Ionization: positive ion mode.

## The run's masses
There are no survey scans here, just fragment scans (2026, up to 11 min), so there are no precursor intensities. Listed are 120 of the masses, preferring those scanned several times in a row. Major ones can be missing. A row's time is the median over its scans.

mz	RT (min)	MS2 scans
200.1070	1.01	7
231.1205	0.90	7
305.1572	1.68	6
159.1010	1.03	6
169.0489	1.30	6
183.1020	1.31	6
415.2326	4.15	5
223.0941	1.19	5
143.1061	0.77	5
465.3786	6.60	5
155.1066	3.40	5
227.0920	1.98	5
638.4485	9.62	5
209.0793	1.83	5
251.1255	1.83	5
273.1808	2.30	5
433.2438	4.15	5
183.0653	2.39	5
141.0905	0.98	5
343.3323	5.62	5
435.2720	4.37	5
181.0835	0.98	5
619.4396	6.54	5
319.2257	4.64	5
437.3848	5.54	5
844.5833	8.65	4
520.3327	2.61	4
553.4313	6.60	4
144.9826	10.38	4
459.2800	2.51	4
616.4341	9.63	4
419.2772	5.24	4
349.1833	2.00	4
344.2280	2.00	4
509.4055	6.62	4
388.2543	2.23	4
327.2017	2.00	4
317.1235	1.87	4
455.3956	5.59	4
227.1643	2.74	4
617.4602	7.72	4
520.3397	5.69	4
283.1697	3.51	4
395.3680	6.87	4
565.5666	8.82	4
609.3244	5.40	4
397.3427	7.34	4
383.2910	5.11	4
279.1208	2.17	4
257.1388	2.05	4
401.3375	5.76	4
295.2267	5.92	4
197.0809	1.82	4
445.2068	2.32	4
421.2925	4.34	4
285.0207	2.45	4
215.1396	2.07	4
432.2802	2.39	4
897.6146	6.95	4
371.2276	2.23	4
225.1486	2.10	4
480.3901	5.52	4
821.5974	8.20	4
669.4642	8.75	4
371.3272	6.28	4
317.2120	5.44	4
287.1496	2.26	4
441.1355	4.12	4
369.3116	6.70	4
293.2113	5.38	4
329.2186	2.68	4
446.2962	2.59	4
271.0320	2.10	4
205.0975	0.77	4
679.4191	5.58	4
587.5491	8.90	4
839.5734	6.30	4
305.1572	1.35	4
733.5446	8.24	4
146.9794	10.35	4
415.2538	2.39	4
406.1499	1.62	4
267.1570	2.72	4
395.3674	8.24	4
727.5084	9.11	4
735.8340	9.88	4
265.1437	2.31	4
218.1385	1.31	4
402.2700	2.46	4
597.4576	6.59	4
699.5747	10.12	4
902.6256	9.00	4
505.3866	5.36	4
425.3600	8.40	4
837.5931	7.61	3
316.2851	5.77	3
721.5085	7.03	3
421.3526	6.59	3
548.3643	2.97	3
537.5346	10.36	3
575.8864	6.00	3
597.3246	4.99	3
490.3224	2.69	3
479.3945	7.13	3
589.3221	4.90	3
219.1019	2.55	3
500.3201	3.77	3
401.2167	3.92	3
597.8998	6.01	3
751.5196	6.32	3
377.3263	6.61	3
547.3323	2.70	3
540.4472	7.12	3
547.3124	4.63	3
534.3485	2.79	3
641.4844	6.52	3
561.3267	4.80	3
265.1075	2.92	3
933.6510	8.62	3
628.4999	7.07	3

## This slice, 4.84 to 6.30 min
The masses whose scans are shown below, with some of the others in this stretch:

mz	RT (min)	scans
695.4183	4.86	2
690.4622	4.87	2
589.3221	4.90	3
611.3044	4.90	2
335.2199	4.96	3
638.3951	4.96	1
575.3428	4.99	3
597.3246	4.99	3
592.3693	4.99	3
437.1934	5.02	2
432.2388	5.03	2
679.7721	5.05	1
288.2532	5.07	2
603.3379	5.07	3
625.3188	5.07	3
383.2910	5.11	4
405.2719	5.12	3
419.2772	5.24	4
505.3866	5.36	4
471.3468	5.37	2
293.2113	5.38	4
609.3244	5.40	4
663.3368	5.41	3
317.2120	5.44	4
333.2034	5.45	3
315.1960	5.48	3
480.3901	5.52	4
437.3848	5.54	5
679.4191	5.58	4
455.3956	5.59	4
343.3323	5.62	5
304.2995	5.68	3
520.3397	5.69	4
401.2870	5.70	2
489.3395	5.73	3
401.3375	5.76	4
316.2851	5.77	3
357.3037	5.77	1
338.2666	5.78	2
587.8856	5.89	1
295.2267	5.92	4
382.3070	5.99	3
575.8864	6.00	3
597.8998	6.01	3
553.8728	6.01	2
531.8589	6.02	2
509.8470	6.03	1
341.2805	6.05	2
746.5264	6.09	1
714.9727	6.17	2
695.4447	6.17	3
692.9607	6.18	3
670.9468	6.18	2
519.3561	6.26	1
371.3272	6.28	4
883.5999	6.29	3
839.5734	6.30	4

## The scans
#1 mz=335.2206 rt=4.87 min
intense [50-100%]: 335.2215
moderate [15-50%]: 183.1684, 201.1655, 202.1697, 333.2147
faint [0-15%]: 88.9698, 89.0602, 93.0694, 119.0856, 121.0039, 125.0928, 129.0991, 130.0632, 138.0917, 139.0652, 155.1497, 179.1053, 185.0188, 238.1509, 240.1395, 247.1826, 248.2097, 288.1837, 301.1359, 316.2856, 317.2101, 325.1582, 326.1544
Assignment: Composition C20H31O4+; not identified further. A better scan would help confirm this.

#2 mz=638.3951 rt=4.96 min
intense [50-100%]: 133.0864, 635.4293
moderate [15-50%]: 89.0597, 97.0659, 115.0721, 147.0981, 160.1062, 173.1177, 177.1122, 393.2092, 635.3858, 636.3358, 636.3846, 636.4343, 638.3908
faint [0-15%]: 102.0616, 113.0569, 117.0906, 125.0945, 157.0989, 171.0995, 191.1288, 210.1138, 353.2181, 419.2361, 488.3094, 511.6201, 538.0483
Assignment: Fragments with one fitting formula: 117.0906 C6H13O2+, 89.0597 C4H9O2+. Formula: undetermined. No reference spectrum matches.

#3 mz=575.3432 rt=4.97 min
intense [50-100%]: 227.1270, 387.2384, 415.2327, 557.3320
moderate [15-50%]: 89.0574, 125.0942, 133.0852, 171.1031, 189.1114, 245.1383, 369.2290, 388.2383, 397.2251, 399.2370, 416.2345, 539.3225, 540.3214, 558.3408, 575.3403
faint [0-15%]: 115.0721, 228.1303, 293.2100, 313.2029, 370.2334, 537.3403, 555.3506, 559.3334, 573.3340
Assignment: Ion formula probably C29H51O11+.
Peaks: 133.0852 = C6H13O3+; 189.1114 = C9H17O4+; 227.1270 = C12H19O4+; 245.1383 = C12H21O5+; 293.2100 = C18H29O3+; 387.2384 = C20H35O7+; 399.2370 = C21H35O7+; 415.2327 = C21H35O8+; 539.3225 = C29H47O9+ (2 H2O lost); 557.3320 = C29H49O10+ (H2O lost); 558.3408 = C29H50O10+•

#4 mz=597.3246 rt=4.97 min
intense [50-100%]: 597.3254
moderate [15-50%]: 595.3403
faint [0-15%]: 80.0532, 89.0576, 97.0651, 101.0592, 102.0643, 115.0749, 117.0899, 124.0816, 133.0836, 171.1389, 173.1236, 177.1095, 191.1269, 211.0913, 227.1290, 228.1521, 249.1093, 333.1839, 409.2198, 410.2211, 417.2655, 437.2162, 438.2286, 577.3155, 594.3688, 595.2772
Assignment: Composition C29H50NaO11+; not identified further. A better scan would help confirm this.

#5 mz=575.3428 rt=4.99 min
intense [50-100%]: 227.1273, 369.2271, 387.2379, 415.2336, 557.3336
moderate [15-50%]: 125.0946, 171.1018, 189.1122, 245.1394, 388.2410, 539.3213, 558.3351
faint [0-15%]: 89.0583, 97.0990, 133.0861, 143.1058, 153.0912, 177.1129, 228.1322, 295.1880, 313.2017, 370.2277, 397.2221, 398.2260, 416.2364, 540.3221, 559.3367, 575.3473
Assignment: Ion formula probably C29H51O11+.
Peaks: 133.0861 = C6H13O3+; 143.1058 = C8H15O2+; 153.0912 = C9H13O2+; 171.1018 = C9H15O3+; 189.1122 = C9H17O4+; 227.1273 = C12H19O4+; 369.2271 = C20H33O6+; 387.2379 = C20H35O7+; 397.2221 = C21H33O7+; 539.3213 = C29H47O9+ (2 H2O lost)

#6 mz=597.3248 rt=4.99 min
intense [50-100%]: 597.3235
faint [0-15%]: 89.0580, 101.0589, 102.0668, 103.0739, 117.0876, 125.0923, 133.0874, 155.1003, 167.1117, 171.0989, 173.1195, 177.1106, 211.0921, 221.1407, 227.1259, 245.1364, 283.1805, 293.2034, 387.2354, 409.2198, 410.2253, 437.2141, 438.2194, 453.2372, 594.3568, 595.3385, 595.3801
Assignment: Composition C29H50NaO11+; not identified further. A better scan would help confirm this.

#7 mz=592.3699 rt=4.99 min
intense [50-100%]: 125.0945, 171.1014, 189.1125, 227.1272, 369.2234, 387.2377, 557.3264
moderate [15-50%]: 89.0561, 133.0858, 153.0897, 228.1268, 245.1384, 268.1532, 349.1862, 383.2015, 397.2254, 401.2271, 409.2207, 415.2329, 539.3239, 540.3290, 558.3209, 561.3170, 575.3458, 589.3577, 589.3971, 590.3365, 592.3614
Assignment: Ion formula probably C29H54NO11+. This ion alone may not settle the call.

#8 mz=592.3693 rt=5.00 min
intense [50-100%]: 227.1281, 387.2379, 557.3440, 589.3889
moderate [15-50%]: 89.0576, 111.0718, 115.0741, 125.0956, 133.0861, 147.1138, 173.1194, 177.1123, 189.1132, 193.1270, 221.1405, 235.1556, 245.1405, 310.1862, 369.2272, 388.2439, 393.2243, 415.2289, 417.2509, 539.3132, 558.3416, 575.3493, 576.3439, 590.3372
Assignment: Composition C29H54NO11+; not identified further. A better scan would help confirm this.

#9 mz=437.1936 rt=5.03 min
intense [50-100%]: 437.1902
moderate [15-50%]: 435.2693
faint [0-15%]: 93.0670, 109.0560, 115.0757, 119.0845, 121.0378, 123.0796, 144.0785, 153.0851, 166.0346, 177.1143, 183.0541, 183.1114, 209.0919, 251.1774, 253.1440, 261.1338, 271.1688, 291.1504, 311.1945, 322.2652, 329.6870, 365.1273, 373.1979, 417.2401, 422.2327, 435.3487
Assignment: Ion formula probably C24H30NaO6+. A better scan would help confirm this.

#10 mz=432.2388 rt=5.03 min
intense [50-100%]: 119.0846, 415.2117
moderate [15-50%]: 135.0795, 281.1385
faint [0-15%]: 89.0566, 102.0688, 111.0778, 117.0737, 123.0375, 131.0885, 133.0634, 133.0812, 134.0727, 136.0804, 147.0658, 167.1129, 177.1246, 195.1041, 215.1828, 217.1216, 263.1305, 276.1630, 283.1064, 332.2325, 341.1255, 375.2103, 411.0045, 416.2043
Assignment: Composition C24H34NO6+; not identified further. A better scan would help confirm this.
Peaks: 119.0846 = C9H11+; 135.0795 = C9H11O+; 147.0658 = C6H11O4+; 217.1216 = C14H17O2+; 281.1385 = C15H21O5+; 415.2117 = C24H31O6+ (NH3 lost)

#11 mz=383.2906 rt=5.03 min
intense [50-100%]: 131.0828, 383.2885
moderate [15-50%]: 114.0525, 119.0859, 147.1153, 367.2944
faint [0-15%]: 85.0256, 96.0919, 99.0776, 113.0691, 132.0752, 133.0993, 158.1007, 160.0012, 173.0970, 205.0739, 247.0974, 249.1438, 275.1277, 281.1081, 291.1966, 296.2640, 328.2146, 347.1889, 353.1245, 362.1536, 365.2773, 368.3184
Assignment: Ion formula probably C21H39N2O4+. A better scan would help confirm this.

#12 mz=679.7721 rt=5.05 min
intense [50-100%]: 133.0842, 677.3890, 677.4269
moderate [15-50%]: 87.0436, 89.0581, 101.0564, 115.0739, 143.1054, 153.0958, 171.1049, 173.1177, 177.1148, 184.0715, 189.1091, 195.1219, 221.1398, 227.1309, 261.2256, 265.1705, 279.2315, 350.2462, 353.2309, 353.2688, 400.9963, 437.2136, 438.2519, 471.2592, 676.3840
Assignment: Fragments with one fitting formula: 87.0436 C4H7O2+. Formula: undetermined. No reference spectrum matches.

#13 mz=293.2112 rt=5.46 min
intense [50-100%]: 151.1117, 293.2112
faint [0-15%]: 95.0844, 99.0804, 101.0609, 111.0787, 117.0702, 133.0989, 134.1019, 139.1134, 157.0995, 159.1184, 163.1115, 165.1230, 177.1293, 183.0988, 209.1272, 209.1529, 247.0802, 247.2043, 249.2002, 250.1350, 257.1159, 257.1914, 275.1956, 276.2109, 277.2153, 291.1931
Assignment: Composition C18H29O3+; not identified further.
Peaks: 95.0844 = C7H11+; 99.0804 = C6H11O+; 117.0702 = C9H9+; 151.1117 = C10H15O+; 163.1115 = C11H15O+; 209.1529 = C13H21O2+ (C5H8O lost); 247.2043 = C17H27O+ (CH2O2 lost); 293.2112 = C18H29O3+ (precursor)
Structure candidates for C18H28O3 [M+H]+, most likely first: Mueggelone, CCC=CCC1OC1C=CC1CCCCCCCC(=O)O1: 19%; 12,13(S)-EOTrE, CCC=CCC1OC1=CC=CCCCCCCCC(=O)O: 10%; CC1=CCCC(O)C2OC(C1)C1C(=O)CCC(C(C)C)C21: 4%; something else: 67%

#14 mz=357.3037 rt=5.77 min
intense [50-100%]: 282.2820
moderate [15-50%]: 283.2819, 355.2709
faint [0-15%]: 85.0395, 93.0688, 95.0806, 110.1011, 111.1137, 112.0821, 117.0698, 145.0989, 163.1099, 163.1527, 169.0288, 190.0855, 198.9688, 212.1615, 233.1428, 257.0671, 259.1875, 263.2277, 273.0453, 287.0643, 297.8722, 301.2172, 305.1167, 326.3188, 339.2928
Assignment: Mass differences fit H2O to 339.2928. Fragments with one fitting formula: 117.0698 C9H9+, 85.0395 C3H5N2O+. Formula: undetermined. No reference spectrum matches.

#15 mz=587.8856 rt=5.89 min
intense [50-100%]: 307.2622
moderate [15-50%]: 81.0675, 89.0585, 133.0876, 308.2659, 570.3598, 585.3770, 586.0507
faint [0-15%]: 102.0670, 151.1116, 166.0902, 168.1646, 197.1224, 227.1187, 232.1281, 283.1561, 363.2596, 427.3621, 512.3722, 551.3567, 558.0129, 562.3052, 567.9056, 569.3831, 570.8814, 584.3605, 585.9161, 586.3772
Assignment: Fragments with one fitting formula: 151.1116 C10H15O+. Formula: undetermined. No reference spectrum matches.

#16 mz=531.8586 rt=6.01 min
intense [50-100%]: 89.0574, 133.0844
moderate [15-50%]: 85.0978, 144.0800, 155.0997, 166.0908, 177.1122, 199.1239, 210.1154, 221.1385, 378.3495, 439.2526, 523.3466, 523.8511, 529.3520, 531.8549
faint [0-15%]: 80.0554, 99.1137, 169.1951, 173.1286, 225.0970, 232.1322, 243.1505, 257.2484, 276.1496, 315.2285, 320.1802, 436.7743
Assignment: Fragments with one fitting formula: 173.1286 C8H17N2O2+, 169.1951 C12H25+, 144.0800 C10H10N+. Formula: undetermined. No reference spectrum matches.

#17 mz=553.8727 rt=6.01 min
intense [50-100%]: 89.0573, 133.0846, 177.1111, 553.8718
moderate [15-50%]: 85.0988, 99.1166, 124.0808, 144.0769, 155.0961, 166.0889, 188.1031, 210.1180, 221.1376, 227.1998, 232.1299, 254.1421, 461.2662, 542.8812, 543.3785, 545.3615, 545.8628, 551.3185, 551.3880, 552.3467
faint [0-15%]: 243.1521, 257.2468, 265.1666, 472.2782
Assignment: Fragments with one fitting formula: 144.0769 C5H10N3O2+, 99.1166 C7H15+. Formula: undetermined. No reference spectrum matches.

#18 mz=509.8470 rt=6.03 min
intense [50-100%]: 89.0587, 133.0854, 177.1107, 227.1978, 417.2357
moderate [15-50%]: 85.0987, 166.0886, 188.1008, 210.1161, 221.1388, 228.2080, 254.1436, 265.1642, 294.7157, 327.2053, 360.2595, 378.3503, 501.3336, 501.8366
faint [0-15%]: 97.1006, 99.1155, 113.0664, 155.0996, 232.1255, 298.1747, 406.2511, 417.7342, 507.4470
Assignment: Fragments with one fitting formula: 133.0854 C6H13O3+, 97.1006 C7H13+. Formula: undetermined. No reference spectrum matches.

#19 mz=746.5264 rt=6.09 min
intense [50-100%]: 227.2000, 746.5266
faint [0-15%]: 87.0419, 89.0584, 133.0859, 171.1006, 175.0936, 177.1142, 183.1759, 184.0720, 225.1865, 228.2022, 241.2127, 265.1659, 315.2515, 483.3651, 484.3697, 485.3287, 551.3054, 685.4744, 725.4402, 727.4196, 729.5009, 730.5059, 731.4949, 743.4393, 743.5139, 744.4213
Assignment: Tentatively CCCCCCCCCCCC(=O)OCCOCCOCCOCCOCCOCCOCCOCCOCCOCCOCCOCCO or a related isomer (C36H72O14, [M+NH4]+). Likely class: Fatty Acyls.
Peaks: 133.0859 = C6H13O3+; 227.2000 = C14H27O2+; 729.5009 = C36H73O14+ (NH3 lost); 746.5266 = C36H76NO14+ (precursor)

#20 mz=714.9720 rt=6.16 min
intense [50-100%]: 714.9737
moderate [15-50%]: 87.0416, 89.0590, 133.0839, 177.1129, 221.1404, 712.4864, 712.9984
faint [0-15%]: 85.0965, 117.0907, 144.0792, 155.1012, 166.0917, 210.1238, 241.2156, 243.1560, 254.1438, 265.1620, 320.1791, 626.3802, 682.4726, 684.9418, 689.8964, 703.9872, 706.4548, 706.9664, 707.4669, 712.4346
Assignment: Fragments with one fitting formula: 117.0907 C6H13O2+, 89.0590 C4H9O2+. Formula: undetermined. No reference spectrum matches.

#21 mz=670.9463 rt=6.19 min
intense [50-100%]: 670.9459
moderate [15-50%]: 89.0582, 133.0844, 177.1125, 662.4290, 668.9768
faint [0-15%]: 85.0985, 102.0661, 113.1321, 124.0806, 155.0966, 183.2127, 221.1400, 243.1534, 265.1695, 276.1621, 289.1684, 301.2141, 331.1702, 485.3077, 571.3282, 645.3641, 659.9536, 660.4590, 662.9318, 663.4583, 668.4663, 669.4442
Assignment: Fragments with one fitting formula: 113.1321 C8H17+, 102.0661 C3H8N3O+. Formula: undetermined. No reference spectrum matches.

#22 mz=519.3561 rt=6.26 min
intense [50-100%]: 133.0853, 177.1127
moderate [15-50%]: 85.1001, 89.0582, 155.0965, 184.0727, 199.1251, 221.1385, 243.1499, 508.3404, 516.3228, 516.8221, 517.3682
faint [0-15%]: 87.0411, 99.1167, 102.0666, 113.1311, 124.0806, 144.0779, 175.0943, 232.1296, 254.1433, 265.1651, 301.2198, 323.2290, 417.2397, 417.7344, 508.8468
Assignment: Fragments with one fitting formula: 133.0853 C6H13O3+, 99.1167 C7H15+. Formula: undetermined. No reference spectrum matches.

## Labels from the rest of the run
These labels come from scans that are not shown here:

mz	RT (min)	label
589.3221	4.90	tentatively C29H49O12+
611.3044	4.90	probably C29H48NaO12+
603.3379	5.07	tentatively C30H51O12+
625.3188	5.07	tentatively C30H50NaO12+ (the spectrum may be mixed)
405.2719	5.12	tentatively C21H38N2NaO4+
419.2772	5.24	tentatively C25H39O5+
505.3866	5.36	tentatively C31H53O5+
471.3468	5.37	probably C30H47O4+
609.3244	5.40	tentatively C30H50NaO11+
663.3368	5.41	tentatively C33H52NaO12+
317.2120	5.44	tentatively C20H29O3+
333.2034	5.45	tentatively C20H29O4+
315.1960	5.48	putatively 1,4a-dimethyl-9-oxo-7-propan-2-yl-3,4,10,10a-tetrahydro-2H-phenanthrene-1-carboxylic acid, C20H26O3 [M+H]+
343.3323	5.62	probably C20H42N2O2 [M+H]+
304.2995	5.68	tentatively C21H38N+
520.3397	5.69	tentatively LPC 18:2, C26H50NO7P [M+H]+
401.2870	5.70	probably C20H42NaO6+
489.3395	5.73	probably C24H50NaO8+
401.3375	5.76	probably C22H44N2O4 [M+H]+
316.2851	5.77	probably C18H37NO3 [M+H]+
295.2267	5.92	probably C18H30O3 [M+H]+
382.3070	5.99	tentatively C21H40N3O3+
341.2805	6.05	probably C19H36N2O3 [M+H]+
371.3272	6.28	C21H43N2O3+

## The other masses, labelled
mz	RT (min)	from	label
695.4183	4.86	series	probably a PEG-type polymer or detergent, one of a series with steps of C2H4O
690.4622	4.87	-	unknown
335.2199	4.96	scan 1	probably C20H31O4+
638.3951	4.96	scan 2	unknown
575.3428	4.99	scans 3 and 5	tentatively C29H51O11+
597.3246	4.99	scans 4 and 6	probably C29H50NaO11+
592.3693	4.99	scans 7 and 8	tentatively C29H54NO11+
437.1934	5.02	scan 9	tentatively C24H30NaO6+
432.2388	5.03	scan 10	probably C24H34NO6+
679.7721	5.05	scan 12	unknown
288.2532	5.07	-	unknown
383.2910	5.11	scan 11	tentatively C21H39N2O4+
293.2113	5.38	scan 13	C18H29O3+
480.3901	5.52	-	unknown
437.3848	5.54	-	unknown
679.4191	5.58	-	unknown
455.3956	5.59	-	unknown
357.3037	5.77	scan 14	unknown
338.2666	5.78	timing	probably [M+Na]+ of the molecule that gives 316.2851 (C18H37NO3)
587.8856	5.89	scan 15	unknown
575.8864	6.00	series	probably a PEG-type polymer or detergent, one of a series with steps of C2H4O
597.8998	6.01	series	probably a PEG-type polymer or detergent, one of a series with steps of C2H4O
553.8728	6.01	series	probably a PEG-type polymer or detergent, one of a series with steps of C2H4O
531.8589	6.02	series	probably a PEG-type polymer or detergent, one of a series with steps of C2H4O
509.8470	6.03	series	probably a PEG-type polymer or detergent, one of a series with steps of C2H4O
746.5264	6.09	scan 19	tentatively CCCCCCCCCCCC(=O)OCCOCCOCCOCCOCCOCCOCCOCCOCCOCCOCCOCCO or an isomer, C36H72O14 [M+NH4]+, usually a lab contaminant
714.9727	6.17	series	probably a PEG-type polymer or detergent, one of a series with steps of C2H4O
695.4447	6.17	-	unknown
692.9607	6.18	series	probably a PEG-type polymer or detergent, one of a series with steps of C2H4O
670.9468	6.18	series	probably a PEG-type polymer or detergent, one of a series with steps of C2H4O
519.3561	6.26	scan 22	unknown
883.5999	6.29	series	probably a PEG-type polymer or detergent, one of a series with steps of C2H4O
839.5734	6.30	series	probably a PEG-type polymer or detergent, one of a series with steps of C2H4O

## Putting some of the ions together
- At 5.77 min, 2 masses probably come from one molecule, C18H37NO3: 316.2851 [M+H]+ and 338.2666 [M+Na]+.